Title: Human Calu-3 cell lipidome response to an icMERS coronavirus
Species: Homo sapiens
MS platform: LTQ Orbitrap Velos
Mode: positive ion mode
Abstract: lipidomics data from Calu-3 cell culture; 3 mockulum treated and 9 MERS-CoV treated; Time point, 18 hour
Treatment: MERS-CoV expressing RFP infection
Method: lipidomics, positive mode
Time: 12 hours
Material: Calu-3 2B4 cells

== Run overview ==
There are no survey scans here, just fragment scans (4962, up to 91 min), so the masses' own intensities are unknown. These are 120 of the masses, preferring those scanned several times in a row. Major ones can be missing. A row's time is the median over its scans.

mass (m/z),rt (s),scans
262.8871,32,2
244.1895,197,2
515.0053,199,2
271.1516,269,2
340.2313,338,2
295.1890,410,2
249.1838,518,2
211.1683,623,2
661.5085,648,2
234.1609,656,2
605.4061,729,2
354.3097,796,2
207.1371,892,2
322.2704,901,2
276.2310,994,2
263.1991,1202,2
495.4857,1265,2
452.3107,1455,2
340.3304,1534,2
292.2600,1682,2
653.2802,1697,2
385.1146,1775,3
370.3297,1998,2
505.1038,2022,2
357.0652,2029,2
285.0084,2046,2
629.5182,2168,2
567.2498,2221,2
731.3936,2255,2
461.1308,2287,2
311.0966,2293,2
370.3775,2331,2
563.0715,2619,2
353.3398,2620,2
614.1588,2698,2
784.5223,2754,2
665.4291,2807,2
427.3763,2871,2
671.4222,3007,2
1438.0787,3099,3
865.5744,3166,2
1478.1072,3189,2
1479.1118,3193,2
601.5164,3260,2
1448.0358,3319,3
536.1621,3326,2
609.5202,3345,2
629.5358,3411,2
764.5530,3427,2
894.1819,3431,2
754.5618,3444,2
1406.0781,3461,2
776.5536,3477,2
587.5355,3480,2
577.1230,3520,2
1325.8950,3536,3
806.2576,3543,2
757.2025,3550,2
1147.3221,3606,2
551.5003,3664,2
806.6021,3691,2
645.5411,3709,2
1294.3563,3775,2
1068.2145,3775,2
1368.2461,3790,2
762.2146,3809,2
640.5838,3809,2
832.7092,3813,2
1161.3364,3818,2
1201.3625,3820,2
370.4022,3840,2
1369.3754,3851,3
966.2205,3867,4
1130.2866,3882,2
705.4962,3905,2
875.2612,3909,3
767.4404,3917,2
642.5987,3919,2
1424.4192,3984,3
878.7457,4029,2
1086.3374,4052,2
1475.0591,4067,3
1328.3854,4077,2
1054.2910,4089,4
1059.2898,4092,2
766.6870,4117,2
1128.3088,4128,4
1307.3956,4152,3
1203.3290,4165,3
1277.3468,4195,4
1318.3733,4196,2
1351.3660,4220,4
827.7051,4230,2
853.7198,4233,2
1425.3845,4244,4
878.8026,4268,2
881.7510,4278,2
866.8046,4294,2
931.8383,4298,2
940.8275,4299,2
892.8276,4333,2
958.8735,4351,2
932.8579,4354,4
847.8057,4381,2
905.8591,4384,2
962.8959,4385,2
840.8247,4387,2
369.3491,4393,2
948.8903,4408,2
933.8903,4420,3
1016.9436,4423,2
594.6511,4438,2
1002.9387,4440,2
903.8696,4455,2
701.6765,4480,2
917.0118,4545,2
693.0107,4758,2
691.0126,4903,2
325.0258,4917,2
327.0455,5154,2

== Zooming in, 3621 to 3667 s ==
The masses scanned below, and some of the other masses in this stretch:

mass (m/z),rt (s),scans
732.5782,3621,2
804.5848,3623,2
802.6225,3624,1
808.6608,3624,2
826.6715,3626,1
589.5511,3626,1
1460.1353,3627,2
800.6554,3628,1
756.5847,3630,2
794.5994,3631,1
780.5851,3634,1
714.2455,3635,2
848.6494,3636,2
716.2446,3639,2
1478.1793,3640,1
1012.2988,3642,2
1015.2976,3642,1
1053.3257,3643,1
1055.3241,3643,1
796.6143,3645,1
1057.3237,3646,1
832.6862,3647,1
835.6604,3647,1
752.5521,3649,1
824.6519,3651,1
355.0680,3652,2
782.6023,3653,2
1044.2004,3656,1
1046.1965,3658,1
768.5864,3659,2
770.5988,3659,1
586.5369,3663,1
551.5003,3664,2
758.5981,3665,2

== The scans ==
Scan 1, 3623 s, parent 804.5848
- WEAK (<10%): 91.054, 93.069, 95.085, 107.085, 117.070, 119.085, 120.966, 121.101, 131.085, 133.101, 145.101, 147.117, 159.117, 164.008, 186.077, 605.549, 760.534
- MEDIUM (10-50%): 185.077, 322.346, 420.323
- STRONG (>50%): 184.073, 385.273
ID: The ion is C47H83NO7P+. Estimated probability 1.00. Class: Glycerophospholipids.
Fragment ions:
  m/z 420.323 C22H47NO4P+
  m/z 385.273 C25H37O3+
  m/z 322.346 C22H44N+
  m/z 184.073 C5H15NO4P+
  m/z 133.101 C10H13+
  m/z 131.085 C10H11+
  m/z 121.101 C9H13+
  m/z 119.085 C9H11+
  m/z 107.085 C8H11+
  m/z 95.085 C7H11+
  m/z 93.069 C7H9+
  m/z 91.054 C7H7+

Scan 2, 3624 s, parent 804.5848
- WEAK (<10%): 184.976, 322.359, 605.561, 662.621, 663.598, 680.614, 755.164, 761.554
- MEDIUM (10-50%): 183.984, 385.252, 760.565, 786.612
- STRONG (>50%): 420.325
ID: The ion is C47H83NO7P+. Estimated probability 0.98. Class: Glycerophospholipids. A better scan would help confirm this.
Fragment ions:
  m/z 760.565 C45H79NO6P+
  m/z 420.325 C29H42NO+
  m/z 385.252 C28H33O+

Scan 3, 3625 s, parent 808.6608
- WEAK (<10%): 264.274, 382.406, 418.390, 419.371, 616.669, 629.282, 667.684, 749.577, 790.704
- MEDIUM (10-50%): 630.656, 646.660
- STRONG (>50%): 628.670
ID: The ion is C48H90NO8+. A better scan would help confirm this.

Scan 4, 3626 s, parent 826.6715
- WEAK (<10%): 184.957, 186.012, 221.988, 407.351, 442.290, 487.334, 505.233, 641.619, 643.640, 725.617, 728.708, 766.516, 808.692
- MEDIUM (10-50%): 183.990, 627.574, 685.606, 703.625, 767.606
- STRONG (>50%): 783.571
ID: Best ion formula, uncertain: C48H92NO9+. A better scan would help confirm this. Much of the strong signal is not assigned to this ion.

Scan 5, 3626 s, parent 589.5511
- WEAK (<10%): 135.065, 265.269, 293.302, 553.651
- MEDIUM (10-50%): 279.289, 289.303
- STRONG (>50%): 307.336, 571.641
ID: Best ion formula, uncertain: C39H73O3+. A better scan would help confirm this.

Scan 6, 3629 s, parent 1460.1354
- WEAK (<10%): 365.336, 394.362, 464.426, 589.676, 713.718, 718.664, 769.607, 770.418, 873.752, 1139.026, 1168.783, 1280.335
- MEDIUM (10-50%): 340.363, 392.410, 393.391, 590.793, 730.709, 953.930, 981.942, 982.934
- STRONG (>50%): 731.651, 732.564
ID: Best ion formula, uncertain: C82H161N2O14P2+. Another ion of the same compound would help confirm this. Much of the strong signal is not assigned to this ion.

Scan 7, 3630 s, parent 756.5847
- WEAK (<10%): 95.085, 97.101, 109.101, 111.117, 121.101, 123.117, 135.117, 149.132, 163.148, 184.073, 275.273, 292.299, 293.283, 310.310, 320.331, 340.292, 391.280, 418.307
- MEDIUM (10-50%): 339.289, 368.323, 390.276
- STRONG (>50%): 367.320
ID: The ion is C43H83NO7P+. Estimated probability 0.99. Class: Glycerophospholipids.
Fragment ions:
  m/z 418.307 C22H45NO4P+
  m/z 390.276 C20H41NO4P+
  m/z 367.320 C23H43O3+
  m/z 339.289 C21H39O3+
  m/z 293.283 C20H37O+
  m/z 292.299 C20H38N+
  m/z 95.085 C7H11+

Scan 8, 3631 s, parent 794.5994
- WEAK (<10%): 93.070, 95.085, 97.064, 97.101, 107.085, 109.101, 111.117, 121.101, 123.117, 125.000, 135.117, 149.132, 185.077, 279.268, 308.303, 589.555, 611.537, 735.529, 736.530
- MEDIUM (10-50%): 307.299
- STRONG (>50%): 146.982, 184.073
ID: A weak lead: PC O-36:2, C44H86NO7P, [M+Na]+. Estimated probability 0.65.
Fragment ions:
  m/z 735.529 C41H77NaO7P+
  m/z 307.299 C21H39O+
  m/z 279.268 C19H35O+
  m/z 146.982 C2H5NaO4P+
  m/z 135.117 C10H15+
  m/z 121.101 C9H13+
  m/z 109.101 C8H13+
  m/z 107.085 C8H11+
  m/z 97.101 C7H13+
  m/z 97.064 C6H9O+
  m/z 95.085 C7H11+
  m/z 93.070 C7H9+

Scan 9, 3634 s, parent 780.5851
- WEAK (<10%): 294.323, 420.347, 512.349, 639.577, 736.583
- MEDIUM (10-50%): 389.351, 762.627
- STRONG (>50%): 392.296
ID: Best ion formula, uncertain: C45H83NO7P+.

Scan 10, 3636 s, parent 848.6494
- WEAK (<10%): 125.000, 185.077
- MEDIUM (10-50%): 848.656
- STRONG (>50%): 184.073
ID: C50H91NO7P+; most likely C50H90NO7P as [M+H]+. No structure assigned. A better scan would help confirm this. Estimated probability 0.80.
Fragment ions:
  m/z 848.656 C50H91NO7P+ precursor
  m/z 184.073 C5H15NO4P+

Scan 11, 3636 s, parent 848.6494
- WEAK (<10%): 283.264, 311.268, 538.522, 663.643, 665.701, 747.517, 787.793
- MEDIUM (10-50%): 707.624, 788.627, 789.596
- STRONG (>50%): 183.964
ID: C50H91NO7P+; most likely C50H90NO7P as [M+H]+. No structure assigned. A better scan would help confirm this. Estimated probability 0.76.
Fragment ions:
  m/z 183.964 C2H3NO7P+

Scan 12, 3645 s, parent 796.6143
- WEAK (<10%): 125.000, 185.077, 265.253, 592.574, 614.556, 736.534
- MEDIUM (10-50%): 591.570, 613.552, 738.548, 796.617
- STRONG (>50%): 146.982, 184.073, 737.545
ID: Best ion formula, uncertain: C44H88NNaO7P+. Estimated probability 0.80. Class: Glycerophospholipids.
Fragment ions:
  m/z 796.617 C44H88NNaO7P+ precursor
  m/z 737.545 C41H79NaO7P+
  m/z 613.552 C39H74NaO3+
  m/z 591.570 C39H75O3+
  m/z 146.982 C2H5NaO4P+

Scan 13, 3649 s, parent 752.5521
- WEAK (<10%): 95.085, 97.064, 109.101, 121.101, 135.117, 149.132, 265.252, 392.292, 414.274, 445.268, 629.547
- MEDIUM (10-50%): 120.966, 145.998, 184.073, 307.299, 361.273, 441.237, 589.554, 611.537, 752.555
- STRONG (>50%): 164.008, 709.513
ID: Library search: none. Formula: undetermined. Losses from the precursor: C2H8NO4P to 611.537. Low-mass fragments fit 149.132 C11H17+, 135.117 C10H15+, 121.101 C9H13+, 109.101 C8H13+, 97.064 C6H9O+, 95.085 C7H11+.

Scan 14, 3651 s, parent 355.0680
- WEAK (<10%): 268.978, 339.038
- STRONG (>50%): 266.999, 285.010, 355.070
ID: Likely siloxane background ion. Estimated probability 0.95.

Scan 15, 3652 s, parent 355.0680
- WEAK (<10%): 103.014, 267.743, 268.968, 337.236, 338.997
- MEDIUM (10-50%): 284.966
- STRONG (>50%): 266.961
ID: Likely inorganic or metal-containing ion. Estimated probability 0.65.

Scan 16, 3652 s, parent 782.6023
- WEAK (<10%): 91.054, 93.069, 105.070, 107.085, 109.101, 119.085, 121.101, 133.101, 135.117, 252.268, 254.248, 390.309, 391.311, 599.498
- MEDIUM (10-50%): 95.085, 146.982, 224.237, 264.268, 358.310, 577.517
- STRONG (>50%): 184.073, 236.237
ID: Best ion formula, uncertain: C45H85NO7P+. Estimated probability 0.84. Class: Glycerophospholipids.
Fragment ions:
  m/z 577.517 C37H69O4+
  m/z 358.310 C24H40NO+
  m/z 264.268 C18H34N+
  m/z 254.248 C16H32NO+
  m/z 252.268 C17H34N+
  m/z 236.237 C16H30N+
  m/z 224.237 C15H30N+
  m/z 184.073 C5H15NO4P+
  m/z 135.117 C10H15+
  m/z 133.101 C10H13+
  m/z 121.101 C9H13+
  m/z 119.085 C9H11+
  m/z 109.101 C8H13+
  m/z 107.085 C8H11+
  m/z 105.070 C8H9+
  m/z 95.085 C7H11+
  m/z 93.069 C7H9+
  m/z 91.054 C7H7+

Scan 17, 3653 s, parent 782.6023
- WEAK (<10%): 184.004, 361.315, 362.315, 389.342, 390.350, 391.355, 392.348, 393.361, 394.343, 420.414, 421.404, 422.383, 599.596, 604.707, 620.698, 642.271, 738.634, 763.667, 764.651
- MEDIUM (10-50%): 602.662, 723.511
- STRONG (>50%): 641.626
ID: Best ion formula, uncertain: C45H85NO7P+.

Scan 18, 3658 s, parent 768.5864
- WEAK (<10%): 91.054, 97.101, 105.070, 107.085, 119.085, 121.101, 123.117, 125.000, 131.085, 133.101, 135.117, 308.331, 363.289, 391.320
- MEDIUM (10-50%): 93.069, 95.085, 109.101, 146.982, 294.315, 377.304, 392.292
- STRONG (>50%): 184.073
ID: The ion is C44H83NO7P+. Estimated probability 0.98. Class: Glycerophospholipids.
Fragment ions:
  m/z 392.292 C20H43NO4P+
  m/z 391.320 C25H43O3+
  m/z 377.304 C24H41O3+
  m/z 363.289 C23H39O3+
  m/z 308.331 C21H42N+
  m/z 294.315 C20H40N+
  m/z 184.073 C5H15NO4P+
  m/z 135.117 C10H15+
  m/z 133.101 C10H13+
  m/z 131.085 C10H11+
  m/z 125.000 C2H6O4P+
  m/z 123.117 C9H15+
  m/z 121.101 C9H13+
  m/z 119.085 C9H11+
  m/z 109.101 C8H13+
  m/z 107.085 C8H11+
  m/z 105.070 C8H9+
  m/z 95.085 C7H11+
  m/z 93.069 C7H9+
  m/z 91.054 C7H7+

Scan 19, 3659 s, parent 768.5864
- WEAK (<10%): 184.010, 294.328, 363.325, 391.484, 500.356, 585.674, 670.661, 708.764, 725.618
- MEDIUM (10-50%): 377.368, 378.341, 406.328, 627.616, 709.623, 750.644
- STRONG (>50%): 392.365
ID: A weak lead: PC 36:2, C44H84NO8P, [M+H-H2O]+.

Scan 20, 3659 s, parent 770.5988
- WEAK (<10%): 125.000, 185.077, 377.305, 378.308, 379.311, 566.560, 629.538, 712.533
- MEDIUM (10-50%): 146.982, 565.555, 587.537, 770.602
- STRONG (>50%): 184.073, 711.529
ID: Best ion formula, uncertain: C42H86NNaO7P+. Estimated probability 0.81. Class: Glycerophospholipids.
Fragment ions:
  m/z 770.602 C42H86NNaO7P+ precursor
  m/z 711.529 C39H77NaO7P+
  m/z 565.555 C37H73O3+
  m/z 146.982 C2H5NaO4P+

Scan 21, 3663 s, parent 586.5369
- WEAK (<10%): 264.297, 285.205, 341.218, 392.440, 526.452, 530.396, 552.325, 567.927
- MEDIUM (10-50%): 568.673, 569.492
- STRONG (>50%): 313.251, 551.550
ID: Best ion formula, uncertain: C35H72NO5+. A better scan would help confirm this. Much of the strong signal is not assigned to this ion.

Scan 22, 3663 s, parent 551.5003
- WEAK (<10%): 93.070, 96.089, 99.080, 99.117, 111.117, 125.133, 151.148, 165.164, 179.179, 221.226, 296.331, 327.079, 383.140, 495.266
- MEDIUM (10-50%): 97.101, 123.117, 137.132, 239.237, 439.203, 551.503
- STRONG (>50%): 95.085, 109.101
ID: The ion is C35H67O4+. Estimated probability 1.00. Class: Glycerolipids.
Fragment ions:
  m/z 551.503 C35H67O4+ precursor
  m/z 239.237 C16H31O+
  m/z 221.226 C16H29+
  m/z 151.148 C11H19+
  m/z 137.132 C10H17+
  m/z 123.117 C9H15+
  m/z 111.117 C8H15+
  m/z 109.101 C8H13+
  m/z 97.101 C7H13+
  m/z 95.085 C7H11+

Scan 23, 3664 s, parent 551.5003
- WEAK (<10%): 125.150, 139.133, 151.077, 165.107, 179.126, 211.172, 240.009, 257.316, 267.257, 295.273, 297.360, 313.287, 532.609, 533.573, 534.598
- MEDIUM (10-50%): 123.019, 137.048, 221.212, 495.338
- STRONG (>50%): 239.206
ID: Best ion formula, uncertain: C35H67O4+. A better scan would help confirm this.

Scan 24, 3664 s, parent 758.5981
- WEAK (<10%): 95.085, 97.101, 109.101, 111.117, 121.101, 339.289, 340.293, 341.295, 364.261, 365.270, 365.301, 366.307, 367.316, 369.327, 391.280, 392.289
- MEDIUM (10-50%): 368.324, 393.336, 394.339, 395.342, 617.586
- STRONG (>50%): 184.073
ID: Best ion formula, uncertain: C43H85NO7P+. Estimated probability 0.81. Class: Glycerophospholipids.
Fragment ions:
  m/z 617.586 C41H77O3+
  m/z 393.336 C25H45O3+
  m/z 364.261 C18H39NO4P+
  m/z 339.289 C21H39O3+
  m/z 184.073 C5H15NO4P+
  m/z 97.101 C7H13+

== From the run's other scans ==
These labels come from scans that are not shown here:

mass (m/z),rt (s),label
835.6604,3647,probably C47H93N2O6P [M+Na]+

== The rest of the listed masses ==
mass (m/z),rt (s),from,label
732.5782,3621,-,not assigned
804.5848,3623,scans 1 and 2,C47H83NO7P+
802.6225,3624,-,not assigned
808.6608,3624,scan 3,probably C48H90NO8+
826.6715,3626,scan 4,tentatively C48H92NO9+ (the spectrum may be mixed)
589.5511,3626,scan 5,tentatively C39H73O3+
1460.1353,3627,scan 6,tentatively C82H161N2O14P2+ (the spectrum may be mixed)
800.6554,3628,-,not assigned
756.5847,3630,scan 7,C43H83NO7P+
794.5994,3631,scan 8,"tentatively PC O-36:2, C44H86NO7P [M+Na]+"
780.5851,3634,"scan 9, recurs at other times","tentatively C45H83NO7P+ (perhaps background, or a peak's tail)"
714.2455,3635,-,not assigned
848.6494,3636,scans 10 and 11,probably C50H90NO7P [M+H]+
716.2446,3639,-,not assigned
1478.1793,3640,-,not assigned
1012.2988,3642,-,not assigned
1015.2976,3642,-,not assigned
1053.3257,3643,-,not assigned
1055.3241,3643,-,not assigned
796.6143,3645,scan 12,tentatively C44H88NNaO7P+
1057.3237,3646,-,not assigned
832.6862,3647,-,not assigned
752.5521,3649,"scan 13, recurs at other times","not assigned (perhaps background, or a peak's tail)"
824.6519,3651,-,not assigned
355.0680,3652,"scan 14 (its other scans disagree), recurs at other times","probably a siloxane background ion (perhaps background, or a peak's tail)"
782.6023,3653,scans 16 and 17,tentatively C45H85NO7P+
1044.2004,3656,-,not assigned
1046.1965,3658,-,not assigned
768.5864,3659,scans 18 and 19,"tentatively PC 36:2, C44H84NO8P [M+H-H2O]+"
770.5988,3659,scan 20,tentatively C42H86NNaO7P+
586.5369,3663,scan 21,tentatively C35H72NO5+ (the spectrum may be mixed)
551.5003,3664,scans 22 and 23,C35H67O4+
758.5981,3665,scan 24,tentatively C43H85NO7P+